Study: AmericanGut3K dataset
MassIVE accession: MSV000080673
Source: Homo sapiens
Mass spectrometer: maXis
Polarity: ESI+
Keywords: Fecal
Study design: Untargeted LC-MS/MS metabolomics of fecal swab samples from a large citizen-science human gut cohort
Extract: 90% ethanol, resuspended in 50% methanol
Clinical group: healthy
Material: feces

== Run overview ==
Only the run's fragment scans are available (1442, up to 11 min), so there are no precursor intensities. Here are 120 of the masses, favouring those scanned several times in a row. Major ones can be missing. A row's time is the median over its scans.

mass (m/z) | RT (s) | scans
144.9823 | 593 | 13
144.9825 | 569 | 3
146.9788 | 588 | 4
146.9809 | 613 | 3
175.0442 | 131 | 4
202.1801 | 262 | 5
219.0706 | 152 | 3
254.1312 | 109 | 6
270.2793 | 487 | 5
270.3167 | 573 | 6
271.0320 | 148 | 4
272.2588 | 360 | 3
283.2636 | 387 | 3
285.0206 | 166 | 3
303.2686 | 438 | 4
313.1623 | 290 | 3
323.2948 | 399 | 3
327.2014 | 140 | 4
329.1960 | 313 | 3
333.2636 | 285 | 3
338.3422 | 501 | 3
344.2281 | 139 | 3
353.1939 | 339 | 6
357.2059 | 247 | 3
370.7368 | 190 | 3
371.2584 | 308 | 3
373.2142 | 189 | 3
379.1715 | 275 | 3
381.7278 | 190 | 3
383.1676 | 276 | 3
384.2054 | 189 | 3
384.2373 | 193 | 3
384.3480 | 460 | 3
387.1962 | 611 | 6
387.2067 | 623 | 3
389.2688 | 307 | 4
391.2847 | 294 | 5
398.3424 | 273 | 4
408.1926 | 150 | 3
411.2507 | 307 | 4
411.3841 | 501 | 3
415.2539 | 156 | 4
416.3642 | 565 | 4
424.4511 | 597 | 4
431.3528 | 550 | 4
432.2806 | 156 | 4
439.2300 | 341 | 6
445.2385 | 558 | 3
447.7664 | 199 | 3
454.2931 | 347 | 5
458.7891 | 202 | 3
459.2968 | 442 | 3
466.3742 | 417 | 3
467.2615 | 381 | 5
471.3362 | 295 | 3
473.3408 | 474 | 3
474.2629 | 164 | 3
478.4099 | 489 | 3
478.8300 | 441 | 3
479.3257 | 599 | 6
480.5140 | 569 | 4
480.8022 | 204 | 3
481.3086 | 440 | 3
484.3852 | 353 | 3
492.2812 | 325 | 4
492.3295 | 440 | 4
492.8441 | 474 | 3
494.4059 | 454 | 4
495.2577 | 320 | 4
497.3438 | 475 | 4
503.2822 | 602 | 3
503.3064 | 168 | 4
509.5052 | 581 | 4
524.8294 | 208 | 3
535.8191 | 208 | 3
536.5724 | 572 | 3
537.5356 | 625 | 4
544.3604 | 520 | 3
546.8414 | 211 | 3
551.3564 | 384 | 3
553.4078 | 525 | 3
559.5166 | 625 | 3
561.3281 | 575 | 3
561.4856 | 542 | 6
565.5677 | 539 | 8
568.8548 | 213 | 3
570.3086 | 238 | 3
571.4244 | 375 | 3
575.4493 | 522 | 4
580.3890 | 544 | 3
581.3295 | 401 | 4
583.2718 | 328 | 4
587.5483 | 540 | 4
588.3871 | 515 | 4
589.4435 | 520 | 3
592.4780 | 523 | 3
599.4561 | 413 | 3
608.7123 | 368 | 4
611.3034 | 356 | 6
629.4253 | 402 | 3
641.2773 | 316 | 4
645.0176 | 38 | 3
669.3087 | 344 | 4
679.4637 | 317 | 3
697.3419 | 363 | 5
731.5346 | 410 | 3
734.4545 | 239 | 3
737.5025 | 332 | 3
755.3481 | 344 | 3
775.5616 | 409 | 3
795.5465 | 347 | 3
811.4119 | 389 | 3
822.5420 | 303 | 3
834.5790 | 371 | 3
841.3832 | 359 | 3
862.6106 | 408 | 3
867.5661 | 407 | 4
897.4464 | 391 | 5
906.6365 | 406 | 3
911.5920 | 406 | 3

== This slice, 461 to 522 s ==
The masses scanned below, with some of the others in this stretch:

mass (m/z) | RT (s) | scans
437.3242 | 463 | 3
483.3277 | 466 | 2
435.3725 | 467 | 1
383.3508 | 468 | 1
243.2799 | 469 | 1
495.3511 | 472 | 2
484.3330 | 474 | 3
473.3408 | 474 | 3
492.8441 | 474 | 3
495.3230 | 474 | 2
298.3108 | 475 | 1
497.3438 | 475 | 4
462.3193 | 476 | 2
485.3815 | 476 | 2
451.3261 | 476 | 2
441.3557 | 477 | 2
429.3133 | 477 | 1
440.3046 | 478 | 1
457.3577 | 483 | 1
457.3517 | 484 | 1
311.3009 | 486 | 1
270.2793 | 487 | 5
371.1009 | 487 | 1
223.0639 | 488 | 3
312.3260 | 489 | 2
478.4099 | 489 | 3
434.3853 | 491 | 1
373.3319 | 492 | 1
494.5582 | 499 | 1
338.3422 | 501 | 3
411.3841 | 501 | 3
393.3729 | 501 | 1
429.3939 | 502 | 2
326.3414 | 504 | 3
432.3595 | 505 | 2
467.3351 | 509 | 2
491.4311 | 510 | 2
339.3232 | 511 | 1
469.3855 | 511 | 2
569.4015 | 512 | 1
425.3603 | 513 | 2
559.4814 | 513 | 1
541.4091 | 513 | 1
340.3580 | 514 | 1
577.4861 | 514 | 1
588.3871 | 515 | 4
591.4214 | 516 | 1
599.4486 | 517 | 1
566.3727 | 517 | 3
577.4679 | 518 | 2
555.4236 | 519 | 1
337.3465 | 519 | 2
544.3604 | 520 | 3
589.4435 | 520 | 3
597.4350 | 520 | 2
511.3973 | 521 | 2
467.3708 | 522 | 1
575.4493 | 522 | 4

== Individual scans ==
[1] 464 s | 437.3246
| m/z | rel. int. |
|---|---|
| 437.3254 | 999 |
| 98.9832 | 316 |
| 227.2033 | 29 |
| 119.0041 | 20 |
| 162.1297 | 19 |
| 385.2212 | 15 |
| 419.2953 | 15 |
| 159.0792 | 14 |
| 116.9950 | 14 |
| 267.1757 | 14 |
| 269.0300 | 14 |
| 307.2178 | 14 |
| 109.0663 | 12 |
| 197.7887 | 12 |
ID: Best ion formula, uncertain: C24H46NaO5+. Another ion of the same compound would help confirm this. (p = 0.61).
Peak formulas, by exact mass: 159.0792 = C11H11O+; 437.3254 = C24H46NaO5+ precursor

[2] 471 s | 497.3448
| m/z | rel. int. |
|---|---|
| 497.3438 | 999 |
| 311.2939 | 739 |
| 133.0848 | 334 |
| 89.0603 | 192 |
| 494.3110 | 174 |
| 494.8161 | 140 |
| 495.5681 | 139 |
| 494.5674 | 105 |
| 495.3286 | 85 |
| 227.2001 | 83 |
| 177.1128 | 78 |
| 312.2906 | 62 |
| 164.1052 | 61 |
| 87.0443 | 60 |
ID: Best ion formula, uncertain: C28H49O7+. A better scan would help confirm this. (p = 0.74).
Peak formulas, by exact mass: 87.0443 = C4H7O2+; 227.2001 = C14H27O2+; 311.2939 = C20H39O2+; 497.3438 = C28H49O7+ precursor

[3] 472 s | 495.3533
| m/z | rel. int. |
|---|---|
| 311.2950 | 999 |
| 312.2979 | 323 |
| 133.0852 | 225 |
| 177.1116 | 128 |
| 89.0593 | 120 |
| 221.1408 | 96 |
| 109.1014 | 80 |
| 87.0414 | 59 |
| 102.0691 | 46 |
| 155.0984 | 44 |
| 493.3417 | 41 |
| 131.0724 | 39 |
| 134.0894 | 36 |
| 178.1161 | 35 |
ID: Best ion formula, uncertain: C24H52N2O6P+. A better scan would help confirm this. (p = 0.71).
Peak formulas, by exact mass: 109.1014 = C8H13+; 311.2950 = C20H39O2+

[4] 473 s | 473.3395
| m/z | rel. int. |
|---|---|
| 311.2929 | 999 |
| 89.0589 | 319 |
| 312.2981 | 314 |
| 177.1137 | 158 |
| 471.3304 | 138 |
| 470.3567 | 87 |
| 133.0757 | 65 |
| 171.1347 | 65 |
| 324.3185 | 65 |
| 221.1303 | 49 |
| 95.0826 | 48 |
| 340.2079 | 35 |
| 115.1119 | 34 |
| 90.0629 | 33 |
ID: Low-mass fragments fit 89.0589 C4H9O2+. Formula: undetermined. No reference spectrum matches.

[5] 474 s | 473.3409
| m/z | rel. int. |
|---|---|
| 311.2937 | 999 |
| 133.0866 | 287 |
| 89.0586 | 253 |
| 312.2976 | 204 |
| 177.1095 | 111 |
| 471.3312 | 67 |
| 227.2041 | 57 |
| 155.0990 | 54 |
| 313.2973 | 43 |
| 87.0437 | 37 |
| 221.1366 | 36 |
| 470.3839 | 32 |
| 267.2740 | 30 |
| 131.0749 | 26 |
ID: Low-mass fragments fit 89.0586 C4H9O2+. Formula: undetermined. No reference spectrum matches.

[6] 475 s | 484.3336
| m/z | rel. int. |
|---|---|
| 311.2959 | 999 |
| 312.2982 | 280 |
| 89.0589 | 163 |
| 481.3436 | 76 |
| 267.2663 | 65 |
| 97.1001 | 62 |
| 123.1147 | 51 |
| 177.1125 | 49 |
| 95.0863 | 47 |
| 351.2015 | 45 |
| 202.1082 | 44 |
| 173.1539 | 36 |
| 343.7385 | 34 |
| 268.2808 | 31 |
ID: Low-mass fragments fit 97.1001 C7H13+, 89.0589 C4H9O2+. Formula: undetermined. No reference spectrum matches.

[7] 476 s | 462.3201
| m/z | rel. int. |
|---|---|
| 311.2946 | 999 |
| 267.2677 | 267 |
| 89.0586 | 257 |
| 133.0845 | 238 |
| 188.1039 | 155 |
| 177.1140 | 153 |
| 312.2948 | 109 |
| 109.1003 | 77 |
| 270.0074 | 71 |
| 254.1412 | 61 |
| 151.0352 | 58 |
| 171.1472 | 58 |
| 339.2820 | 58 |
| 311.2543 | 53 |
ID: Best ion formula, uncertain: C27H44NO5+. A better scan would help confirm this. (p = 0.80).
Peak formulas, by exact mass: 109.1003 = C8H13+; 267.2677 = C18H35O+; 311.2946 = C20H39O2+
Candidates for C27H40O5 [M+NH4]+, with the chance of each: CC1CCC2(OC1)OC1CC3C4CCC5CC(O)CCC5(C)C4C(=O)C(=O)C3(C)C1C2C (10%); CC1COC2(OC3CC4C5CCC6CC(O)CCC6(C)C5CC(=O)C4(C)C3C2C)C(=O)C1 (8%); Nummularogenin, CC1CCC2(OC1)OC1CC3C4CCC5CC(O)C(=O)CC5(C)C4CC(=O)C3(C)C1C2C (5%); Kammogenin, CC1CCC2(OC1)OC1CC3C4CC=C5CC(O)C(O)CC5(C)C4CC(=O)C3(C)C1C2C (5%); not listed (72%)

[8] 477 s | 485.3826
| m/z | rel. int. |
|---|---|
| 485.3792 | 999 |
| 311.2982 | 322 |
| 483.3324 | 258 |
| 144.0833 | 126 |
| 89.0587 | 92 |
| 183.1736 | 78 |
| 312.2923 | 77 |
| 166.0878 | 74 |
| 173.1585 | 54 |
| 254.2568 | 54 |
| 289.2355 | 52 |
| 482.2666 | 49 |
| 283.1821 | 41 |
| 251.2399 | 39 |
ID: Best ion formula, uncertain: C28H53O6+. A better scan would help confirm this.

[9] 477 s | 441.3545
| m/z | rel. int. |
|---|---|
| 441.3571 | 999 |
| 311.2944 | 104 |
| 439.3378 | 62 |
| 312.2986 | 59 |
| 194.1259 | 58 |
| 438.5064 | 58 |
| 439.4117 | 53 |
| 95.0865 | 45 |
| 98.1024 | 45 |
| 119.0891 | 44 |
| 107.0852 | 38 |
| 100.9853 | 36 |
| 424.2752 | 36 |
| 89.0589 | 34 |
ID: Best ion formula, uncertain: C26H49O5+. A better scan would help confirm this.

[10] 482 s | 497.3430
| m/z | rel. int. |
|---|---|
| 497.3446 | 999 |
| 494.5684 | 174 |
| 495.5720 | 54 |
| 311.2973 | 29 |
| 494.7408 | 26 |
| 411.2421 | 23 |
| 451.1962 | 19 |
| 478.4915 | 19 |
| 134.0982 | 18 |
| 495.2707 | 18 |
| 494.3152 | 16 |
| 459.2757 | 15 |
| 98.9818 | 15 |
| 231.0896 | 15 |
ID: Best ion formula, uncertain: C26H50NaO7+. Another ion of the same compound would help confirm this.

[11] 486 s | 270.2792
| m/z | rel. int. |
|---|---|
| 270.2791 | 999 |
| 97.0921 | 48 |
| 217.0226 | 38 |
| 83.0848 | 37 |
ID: Composition C17H36NO+; not identified further.

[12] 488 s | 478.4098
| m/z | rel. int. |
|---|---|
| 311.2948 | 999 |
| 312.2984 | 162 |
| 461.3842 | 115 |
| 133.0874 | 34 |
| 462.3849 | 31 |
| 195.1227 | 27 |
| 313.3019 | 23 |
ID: Composition C26H56NO6+; not identified further. Some main peaks are unassigned, so the spectrum may be mixed.

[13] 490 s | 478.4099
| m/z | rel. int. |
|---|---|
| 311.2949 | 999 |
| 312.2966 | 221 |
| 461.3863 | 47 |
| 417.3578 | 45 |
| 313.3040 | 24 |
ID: Composition C26H56NO6+; not identified further. Some main peaks are unassigned, so the spectrum may be mixed.

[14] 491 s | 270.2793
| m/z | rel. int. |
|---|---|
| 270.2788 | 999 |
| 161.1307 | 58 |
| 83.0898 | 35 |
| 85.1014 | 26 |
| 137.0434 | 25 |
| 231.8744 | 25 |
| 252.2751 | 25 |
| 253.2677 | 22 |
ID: Composition C17H36NO+; not identified further.

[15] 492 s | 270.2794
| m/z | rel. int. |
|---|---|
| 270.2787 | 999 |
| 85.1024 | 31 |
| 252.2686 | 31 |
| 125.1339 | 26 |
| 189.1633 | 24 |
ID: Composition C17H36NO+; not identified further. A better scan would help confirm this.

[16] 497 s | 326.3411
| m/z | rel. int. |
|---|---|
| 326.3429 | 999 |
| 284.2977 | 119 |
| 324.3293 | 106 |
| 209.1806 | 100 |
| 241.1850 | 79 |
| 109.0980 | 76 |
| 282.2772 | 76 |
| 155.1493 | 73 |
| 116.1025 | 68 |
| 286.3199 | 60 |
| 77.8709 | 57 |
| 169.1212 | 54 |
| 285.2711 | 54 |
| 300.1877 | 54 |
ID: Best ion formula, uncertain: C21H44NO+. A better scan would help confirm this.

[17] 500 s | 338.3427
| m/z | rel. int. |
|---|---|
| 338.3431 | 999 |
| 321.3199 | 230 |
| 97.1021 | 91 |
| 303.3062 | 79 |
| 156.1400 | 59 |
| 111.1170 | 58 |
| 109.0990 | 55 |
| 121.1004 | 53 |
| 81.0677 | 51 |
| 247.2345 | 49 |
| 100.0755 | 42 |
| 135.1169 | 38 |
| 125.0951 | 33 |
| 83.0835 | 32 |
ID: Composition C22H44NO+; not identified further.

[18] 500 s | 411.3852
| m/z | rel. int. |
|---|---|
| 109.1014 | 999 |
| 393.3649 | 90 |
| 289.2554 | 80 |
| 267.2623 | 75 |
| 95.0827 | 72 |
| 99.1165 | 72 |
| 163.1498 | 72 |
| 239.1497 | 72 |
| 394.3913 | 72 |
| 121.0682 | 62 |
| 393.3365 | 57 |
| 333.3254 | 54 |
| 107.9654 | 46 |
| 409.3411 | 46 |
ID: Composition C26H51O3+; not identified further. A better scan would help confirm this. (p = 0.95).
Peak formulas, by exact mass: 99.1165 = C7H15+; 109.1014 = C8H13+

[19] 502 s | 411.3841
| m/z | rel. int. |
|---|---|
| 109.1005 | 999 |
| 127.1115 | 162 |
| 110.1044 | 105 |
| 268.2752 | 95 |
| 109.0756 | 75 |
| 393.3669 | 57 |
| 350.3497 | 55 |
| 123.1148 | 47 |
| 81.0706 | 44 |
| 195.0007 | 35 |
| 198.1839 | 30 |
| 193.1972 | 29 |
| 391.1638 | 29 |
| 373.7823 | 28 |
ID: Composition C26H51O3+; not identified further. A better scan would help confirm this. (p = 0.96).
Peak formulas, by exact mass: 81.0706 = C6H9+; 109.1005 = C8H13+; 127.1115 = C8H15O+
Candidates for C26H50O3 [M+H]+, with the chance of each: 4-(oxolan-2-yl)butan-2-yl octadecanoate, CCCCCCCCCCCCCCCCCC(=O)OC(C)CCC1CCCO1 (9%); 6-(oxiran-2-yl)hexyl octadecanoate, CCCCCCCCCCCCCCCCCC(=O)OCCCCCCC1CO1 (3%); not listed (88%)

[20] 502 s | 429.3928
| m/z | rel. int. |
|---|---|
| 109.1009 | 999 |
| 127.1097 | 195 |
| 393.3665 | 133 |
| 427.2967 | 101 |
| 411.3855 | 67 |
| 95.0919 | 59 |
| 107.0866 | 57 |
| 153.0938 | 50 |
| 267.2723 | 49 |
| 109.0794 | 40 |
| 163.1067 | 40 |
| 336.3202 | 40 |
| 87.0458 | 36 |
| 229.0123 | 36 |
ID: Composition C26H53O4+; not identified further. A better scan would help confirm this. (p = 0.91).
Peak formulas, by exact mass: 109.1009 = C8H13+

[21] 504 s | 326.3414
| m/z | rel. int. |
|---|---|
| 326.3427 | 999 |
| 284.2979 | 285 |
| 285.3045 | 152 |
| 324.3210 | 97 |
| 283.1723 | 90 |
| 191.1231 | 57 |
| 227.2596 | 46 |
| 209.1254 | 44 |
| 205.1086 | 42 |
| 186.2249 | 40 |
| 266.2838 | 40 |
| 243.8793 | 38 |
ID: Composition C21H44NO+; not identified further. A better scan would help confirm this.

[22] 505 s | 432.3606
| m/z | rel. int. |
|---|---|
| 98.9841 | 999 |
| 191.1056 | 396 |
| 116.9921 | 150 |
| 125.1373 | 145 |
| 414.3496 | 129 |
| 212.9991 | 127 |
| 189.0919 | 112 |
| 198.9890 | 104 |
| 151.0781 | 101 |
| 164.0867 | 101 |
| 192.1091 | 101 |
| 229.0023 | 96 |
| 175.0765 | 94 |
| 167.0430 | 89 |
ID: Precursor loses H2O to 414.3496. Formula: undetermined. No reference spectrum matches.

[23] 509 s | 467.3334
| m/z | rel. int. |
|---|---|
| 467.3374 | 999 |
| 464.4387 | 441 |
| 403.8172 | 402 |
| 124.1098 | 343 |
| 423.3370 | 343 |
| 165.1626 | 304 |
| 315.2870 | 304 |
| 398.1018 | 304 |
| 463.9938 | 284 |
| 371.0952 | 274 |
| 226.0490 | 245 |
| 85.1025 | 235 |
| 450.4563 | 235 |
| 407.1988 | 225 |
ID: Best ion formula, uncertain: C27H47O6+. A better scan would help confirm this.

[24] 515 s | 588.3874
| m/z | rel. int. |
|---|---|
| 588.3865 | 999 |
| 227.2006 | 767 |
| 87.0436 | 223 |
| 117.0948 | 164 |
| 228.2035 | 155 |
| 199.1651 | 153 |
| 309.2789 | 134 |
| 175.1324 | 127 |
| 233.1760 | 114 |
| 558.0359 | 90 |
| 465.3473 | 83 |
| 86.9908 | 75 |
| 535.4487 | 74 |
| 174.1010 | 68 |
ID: Low-mass fragments fit 87.0436 C4H7O2+. Formula: undetermined. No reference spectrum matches.

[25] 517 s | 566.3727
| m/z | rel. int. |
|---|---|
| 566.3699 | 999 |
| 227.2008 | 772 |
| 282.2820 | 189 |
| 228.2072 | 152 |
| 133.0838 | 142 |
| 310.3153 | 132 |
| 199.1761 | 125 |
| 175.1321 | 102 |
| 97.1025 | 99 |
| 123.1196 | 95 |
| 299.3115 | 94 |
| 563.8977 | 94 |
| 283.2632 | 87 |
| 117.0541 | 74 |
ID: Low-mass fragments fit 117.0541 C5H9O3+. Formula: undetermined. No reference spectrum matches.

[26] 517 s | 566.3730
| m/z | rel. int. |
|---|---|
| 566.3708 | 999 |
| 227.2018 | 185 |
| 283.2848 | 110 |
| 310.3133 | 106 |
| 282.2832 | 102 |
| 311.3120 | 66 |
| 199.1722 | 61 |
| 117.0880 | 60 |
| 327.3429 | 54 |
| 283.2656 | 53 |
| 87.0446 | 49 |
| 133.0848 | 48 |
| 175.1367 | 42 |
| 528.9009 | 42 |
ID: Low-mass fragments fit 87.0446 C4H7O2+. Formula: undetermined. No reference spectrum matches.

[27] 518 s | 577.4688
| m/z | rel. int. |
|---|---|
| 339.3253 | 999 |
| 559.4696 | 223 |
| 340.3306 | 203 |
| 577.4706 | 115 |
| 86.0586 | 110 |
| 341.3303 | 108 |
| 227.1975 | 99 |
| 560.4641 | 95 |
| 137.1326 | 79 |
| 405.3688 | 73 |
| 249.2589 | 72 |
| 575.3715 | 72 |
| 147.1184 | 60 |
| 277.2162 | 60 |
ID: Best ion formula, uncertain: C32H65O8+. A better scan would help confirm this. (p = 0.90).
Peak formulas, by exact mass: 137.1326 = C10H17+; 277.2162 = C18H29O2+; 339.3253 = C22H43O2+; 577.4706 = C32H65O8+ precursor
Candidates for C32H64O8 [M+H]+, with the chance of each: CCCCCCCCCCCCCCCCCC(=O)OCCCCOCCOCCOCCOCCOCCO (17%); CCCCCCCCC=CCCCCCCCCOCCOCCOCCOCCOCCOCCOCCO (3%); not listed (80%)

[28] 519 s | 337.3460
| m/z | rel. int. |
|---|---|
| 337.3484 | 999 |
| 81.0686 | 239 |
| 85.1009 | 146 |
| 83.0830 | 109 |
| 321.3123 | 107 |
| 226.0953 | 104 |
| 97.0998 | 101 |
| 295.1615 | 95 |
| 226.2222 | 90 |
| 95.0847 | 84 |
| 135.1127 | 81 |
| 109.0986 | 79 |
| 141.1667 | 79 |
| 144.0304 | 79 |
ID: Low-mass fragments fit 95.0847 C7H11+, 85.1009 C6H13+. Formula: undetermined. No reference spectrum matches.

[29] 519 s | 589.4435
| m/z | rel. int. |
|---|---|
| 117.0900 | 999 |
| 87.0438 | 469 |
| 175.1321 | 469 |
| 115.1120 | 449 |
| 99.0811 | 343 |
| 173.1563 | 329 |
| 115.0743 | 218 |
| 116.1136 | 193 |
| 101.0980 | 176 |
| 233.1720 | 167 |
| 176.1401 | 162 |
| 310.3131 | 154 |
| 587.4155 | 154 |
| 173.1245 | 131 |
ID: Best ion formula, uncertain: C36H61O6+. A better scan would help confirm this. (p = 0.68).
Peak formulas, by exact mass: 87.0438 = C4H7O2+; 99.0811 = C6H11O+; 115.0743 = C6H11O2+; 115.1120 = C7H15O+; 117.0900 = C6H13O2+; 175.1321 = C9H19O3+

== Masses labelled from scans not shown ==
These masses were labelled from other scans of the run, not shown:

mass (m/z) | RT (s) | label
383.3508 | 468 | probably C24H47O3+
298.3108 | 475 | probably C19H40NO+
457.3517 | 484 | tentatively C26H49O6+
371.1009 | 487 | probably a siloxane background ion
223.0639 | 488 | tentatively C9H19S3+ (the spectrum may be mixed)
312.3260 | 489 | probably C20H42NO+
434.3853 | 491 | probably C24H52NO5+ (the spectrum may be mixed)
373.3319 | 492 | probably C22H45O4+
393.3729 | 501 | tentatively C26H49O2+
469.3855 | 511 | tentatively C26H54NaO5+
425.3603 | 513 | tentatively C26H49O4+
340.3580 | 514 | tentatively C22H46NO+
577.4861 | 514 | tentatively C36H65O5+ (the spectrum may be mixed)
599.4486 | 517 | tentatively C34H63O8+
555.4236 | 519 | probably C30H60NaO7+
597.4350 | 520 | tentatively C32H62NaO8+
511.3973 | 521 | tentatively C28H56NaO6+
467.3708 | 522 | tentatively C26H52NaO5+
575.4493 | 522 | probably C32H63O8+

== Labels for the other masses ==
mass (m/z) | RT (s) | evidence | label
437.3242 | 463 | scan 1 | tentatively C24H46NaO5+
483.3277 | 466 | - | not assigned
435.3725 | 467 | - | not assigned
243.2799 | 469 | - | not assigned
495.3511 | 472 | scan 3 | tentatively C24H52N2O6P+
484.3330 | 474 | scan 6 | not assigned
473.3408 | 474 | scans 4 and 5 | not assigned
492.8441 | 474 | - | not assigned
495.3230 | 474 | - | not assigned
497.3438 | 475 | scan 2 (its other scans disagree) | tentatively C28H49O7+
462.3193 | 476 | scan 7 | tentatively C27H44NO5+
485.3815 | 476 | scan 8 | tentatively C28H53O6+
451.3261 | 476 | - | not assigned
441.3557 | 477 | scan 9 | tentatively C26H49O5+
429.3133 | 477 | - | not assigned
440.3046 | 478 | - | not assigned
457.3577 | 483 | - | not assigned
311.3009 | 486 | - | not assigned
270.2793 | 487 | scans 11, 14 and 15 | probably C17H36NO+
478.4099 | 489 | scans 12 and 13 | probably C26H56NO6+ (the spectrum may be mixed)
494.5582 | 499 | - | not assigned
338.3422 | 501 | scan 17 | probably C22H44NO+
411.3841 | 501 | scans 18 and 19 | probably C26H51O3+
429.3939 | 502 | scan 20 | probably C26H53O4+
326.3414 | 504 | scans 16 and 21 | tentatively C21H44NO+
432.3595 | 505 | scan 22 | not assigned
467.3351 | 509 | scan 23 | tentatively C27H47O6+
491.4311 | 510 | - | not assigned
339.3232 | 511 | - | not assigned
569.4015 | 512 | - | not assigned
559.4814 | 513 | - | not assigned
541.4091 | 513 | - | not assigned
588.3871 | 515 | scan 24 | not assigned
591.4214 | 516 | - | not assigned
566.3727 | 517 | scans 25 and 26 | not assigned
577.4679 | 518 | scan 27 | tentatively C32H65O8+
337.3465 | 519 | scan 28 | not assigned
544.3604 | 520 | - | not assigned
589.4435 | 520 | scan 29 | tentatively C36H61O6+